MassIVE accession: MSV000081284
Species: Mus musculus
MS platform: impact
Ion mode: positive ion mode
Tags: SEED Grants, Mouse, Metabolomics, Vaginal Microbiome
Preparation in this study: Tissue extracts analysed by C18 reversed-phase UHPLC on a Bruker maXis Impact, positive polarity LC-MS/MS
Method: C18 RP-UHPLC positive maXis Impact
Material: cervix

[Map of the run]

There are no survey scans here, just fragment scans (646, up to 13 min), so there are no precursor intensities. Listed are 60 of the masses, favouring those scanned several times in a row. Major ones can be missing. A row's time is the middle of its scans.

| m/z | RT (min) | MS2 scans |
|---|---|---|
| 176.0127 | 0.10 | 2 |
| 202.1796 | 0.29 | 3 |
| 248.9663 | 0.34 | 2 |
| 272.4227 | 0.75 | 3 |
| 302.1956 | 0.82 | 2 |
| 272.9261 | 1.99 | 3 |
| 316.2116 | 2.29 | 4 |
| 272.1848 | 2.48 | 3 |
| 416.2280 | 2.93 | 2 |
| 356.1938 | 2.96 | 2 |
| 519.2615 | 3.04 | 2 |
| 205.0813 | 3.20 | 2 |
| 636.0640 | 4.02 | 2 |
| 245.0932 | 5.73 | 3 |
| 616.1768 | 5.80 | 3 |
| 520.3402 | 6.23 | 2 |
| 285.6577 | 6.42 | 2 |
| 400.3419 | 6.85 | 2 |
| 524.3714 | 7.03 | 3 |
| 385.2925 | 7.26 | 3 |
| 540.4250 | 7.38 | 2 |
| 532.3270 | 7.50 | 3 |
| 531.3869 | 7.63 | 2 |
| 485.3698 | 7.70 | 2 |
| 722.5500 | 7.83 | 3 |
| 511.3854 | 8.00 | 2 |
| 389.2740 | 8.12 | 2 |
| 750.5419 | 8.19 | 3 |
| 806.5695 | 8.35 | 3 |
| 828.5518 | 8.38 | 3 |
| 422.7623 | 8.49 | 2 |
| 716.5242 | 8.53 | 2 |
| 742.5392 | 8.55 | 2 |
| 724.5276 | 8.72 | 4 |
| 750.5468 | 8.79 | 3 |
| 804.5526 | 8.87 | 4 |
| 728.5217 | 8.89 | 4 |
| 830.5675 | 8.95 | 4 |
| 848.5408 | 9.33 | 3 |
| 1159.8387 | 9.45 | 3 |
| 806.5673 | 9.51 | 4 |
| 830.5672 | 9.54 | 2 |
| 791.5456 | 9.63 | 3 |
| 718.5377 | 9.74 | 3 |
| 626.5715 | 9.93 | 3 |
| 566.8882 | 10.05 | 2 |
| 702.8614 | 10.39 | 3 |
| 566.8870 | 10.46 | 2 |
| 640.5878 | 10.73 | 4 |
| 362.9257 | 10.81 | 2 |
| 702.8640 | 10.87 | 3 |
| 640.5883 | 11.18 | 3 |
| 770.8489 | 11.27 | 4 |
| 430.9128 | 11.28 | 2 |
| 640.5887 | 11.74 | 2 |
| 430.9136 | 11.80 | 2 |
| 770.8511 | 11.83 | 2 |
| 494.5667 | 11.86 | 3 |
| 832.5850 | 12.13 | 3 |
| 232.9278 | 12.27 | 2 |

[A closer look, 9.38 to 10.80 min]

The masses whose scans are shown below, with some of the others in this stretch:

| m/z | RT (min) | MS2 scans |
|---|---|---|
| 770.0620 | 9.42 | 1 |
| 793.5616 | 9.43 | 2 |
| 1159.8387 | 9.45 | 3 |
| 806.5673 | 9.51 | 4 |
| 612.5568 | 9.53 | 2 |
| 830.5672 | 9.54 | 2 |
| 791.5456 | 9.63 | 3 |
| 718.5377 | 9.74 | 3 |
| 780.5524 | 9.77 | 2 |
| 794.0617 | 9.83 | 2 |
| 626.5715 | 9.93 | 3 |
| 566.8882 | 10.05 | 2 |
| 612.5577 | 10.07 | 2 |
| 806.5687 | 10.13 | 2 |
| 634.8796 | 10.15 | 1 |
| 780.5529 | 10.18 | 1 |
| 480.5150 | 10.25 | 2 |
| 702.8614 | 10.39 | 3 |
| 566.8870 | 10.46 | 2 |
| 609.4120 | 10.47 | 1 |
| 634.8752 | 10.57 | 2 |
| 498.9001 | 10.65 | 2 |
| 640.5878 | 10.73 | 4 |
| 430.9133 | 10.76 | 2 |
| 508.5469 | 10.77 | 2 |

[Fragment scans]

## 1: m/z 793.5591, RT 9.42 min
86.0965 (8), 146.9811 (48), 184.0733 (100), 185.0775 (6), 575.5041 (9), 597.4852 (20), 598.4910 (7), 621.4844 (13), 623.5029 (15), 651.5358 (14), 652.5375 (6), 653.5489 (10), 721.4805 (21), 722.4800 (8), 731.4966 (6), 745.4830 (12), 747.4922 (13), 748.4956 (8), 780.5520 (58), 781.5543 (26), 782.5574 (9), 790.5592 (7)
Ion formula probably C45H79NO8P+. Confidence 0.80. Class: Glycerophospholipids. The selected precursor is its M+1 isotope peak.

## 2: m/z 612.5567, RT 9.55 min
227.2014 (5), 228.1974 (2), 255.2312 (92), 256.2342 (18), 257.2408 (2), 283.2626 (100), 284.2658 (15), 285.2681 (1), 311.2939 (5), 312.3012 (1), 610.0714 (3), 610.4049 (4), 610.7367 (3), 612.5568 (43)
C37H74NO5+; most likely C37H74NO5 as [M]+. No structure assigned. This scan alone may not settle the call. Confidence 0.77.
Peak formulas, by exact mass:
  227.2014 C14H27O2+
  255.2312 C16H31O2+
  283.2626 C18H35O2+
  311.2939 C20H39O2+
  612.5568 C37H74NO5+ (precursor)
Ranked candidates for C37H74NO5 [M]+:
  CCCCCCCCCCCCCCCC(=O)OCC[N+](C)(CCO)CCOC(=O)CCCCCCCCCCCCC (in silico): 0.15
  none of these: 0.85

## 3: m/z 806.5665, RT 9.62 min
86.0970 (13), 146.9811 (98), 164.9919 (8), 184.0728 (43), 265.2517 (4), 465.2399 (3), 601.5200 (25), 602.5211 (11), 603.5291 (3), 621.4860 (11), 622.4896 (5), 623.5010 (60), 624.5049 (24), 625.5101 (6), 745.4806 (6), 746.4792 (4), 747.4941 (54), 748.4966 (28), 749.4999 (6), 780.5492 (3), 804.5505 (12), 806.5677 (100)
Ion formula probably C44H82NNaO8P+. Confidence 0.74. Class: Glycerophospholipids.
Peak formulas, by exact mass:
  86.0970 C5H12N+
  146.9811 C2H5NaO4P+
  164.9919 C2H7NaO5P+
  747.4941 C41H73NaO8P+
  806.5677 C44H82NNaO8P+ (precursor)

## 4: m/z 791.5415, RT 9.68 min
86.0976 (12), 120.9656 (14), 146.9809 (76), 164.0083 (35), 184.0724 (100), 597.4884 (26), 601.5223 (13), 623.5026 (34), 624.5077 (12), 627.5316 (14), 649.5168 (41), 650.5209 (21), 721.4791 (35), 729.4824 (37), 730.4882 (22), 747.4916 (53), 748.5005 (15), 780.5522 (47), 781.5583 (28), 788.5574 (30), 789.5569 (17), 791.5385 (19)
Ion formula probably C45H77NO8P+. The selected precursor is its M+1 isotope peak. Confidence 0.69.

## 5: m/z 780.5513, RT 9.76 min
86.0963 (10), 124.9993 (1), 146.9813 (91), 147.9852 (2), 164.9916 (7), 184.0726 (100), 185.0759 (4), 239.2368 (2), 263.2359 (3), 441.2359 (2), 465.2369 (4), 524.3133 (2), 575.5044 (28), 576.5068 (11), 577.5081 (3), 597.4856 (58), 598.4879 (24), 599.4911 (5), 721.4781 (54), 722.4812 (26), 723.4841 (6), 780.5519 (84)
Ion formula probably C42H80NNaO8P+. Confidence 0.62. Class: Glycerophospholipids.
Peak formulas, by exact mass:
  86.0963 C5H12N+
  146.9813 C2H5NaO4P+
  164.9916 C2H7NaO5P+
  465.2369 C23H39NaO6P+
  721.4781 C39H71NaO8P+
  780.5519 C42H80NNaO8P+ (precursor)

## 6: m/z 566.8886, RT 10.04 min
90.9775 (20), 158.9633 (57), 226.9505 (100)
Reads as salt cluster ion. Confidence 0.80.

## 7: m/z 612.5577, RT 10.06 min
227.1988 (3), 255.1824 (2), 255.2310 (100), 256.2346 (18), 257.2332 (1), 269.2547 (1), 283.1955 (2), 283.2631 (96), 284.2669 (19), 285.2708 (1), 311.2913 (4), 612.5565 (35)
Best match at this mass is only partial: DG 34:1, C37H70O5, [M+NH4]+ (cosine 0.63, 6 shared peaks).

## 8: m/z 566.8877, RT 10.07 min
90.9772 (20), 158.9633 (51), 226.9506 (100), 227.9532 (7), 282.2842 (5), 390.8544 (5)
Reads as salt cluster ion. Confidence 0.80.

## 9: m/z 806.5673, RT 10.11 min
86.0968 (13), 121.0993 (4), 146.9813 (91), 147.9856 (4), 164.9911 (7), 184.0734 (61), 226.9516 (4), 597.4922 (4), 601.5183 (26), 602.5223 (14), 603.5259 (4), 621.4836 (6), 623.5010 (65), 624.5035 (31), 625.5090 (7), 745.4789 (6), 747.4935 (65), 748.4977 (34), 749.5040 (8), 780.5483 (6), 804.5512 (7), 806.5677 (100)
Ion formula probably C44H82NNaO8P+. Confidence 0.74. Class: Glycerophospholipids.
Peak formulas, by exact mass:
  86.0968 C5H12N+
  146.9813 C2H5NaO4P+
  164.9911 C2H7NaO5P+
  747.4935 C41H73NaO8P+
  806.5677 C44H82NNaO8P+ (precursor)

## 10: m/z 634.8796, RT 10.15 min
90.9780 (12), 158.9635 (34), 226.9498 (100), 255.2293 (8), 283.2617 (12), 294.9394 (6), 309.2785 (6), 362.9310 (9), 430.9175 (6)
Reads as salt cluster ion. Confidence 0.80.

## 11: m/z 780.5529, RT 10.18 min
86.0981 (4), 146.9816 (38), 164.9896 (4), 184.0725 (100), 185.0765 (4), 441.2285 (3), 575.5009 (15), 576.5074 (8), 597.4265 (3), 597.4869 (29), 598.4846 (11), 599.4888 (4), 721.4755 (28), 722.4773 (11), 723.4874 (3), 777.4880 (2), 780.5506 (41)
Ion formula probably C42H80NNaO8P+. Confidence 0.62. Class: Glycerophospholipids.
Peak formulas, by exact mass:
  146.9816 C2H5NaO4P+
  721.4755 C39H71NaO8P+
  780.5506 C42H80NNaO8P+ (precursor)

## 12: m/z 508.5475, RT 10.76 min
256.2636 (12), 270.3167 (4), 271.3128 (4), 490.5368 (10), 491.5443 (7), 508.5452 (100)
Ion formula probably C34H70NO+. Confidence 0.72.
Peak formulas, by exact mass:
  256.2636 C16H34NO+
  270.3167 C18H40N+
  490.5368 C34H68N+
  508.5452 C34H70NO+ (precursor)
Ranked candidates for C34H69NO [M+H]+:
  N-octadecylhexadecanamide, CCCCCCCCCCCCCCCCCCNC(=O)CCCCCCCCCCCCCCC: 0.36
  none of these: 0.64

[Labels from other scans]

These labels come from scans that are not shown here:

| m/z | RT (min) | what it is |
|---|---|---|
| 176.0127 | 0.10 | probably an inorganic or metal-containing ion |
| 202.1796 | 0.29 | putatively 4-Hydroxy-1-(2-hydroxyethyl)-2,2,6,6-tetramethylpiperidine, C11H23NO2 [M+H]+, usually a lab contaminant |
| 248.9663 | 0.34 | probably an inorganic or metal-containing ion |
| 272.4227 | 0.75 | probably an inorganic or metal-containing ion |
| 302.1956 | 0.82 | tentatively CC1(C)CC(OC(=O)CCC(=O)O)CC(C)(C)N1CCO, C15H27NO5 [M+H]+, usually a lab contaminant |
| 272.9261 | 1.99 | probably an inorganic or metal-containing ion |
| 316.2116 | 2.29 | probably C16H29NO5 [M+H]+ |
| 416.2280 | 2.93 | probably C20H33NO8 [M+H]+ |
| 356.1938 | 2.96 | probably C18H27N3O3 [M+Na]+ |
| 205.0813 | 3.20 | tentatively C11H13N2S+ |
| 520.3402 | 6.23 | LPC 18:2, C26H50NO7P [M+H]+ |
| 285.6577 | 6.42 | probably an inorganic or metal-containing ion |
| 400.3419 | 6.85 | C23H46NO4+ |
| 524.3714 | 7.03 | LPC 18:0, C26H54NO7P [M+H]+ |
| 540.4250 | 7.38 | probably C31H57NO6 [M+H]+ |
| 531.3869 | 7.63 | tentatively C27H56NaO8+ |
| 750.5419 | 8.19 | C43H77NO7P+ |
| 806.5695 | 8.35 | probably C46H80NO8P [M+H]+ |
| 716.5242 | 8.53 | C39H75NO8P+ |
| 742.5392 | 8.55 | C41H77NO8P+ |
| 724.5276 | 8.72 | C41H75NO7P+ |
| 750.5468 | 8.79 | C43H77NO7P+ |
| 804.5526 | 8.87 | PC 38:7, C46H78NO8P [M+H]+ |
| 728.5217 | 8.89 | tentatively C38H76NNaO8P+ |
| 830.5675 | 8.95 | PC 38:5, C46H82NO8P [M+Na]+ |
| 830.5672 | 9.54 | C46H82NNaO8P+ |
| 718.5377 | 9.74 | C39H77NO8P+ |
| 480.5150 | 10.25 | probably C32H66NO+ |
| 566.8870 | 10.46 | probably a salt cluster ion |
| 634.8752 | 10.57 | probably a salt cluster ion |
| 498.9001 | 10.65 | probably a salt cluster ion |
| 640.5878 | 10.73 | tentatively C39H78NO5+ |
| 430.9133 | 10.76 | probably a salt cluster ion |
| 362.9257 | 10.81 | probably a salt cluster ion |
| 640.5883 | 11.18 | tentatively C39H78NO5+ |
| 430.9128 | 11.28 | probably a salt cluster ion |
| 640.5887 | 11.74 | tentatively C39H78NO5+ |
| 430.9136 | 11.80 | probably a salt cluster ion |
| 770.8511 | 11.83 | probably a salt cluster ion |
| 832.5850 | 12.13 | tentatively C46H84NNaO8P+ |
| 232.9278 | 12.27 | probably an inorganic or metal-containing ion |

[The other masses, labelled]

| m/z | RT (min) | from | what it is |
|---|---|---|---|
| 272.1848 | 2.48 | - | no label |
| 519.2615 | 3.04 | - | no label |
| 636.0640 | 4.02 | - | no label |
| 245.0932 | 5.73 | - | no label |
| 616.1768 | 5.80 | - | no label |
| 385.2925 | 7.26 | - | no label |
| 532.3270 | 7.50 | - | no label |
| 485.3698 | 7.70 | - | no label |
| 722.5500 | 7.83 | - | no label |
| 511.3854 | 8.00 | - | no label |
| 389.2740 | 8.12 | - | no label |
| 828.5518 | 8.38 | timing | probably [M+Na]+ of the molecule that gives 806.5695 (C46H80NO8P) |
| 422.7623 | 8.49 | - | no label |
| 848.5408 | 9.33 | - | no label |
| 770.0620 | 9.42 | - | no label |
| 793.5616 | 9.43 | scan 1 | perhaps an isotope peak of C45H79NO8P+ |
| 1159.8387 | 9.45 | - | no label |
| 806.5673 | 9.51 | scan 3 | tentatively C44H82NNaO8P+ |
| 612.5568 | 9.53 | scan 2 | probably C37H74NO5 [M]+ |
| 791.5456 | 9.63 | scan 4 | perhaps an isotope peak of C45H77NO8P+ |
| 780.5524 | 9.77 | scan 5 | tentatively C42H80NNaO8P+ |
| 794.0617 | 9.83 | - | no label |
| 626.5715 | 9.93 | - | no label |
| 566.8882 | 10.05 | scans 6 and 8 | probably a salt cluster ion |
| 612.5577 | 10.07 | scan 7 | no label |
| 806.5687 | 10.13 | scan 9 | tentatively C44H82NNaO8P+ |
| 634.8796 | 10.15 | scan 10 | probably a salt cluster ion |
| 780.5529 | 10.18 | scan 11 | tentatively C42H80NNaO8P+ |
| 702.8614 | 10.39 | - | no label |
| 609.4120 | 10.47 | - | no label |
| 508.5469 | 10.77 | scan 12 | tentatively C34H70NO+ |
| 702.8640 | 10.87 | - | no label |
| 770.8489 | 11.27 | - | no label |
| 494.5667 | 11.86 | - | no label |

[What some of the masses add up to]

- At 8.35 min, 2 masses probably come from one molecule, C46H80NO8P: 806.5695 [M+H]+ and 828.5518 [M+Na]+.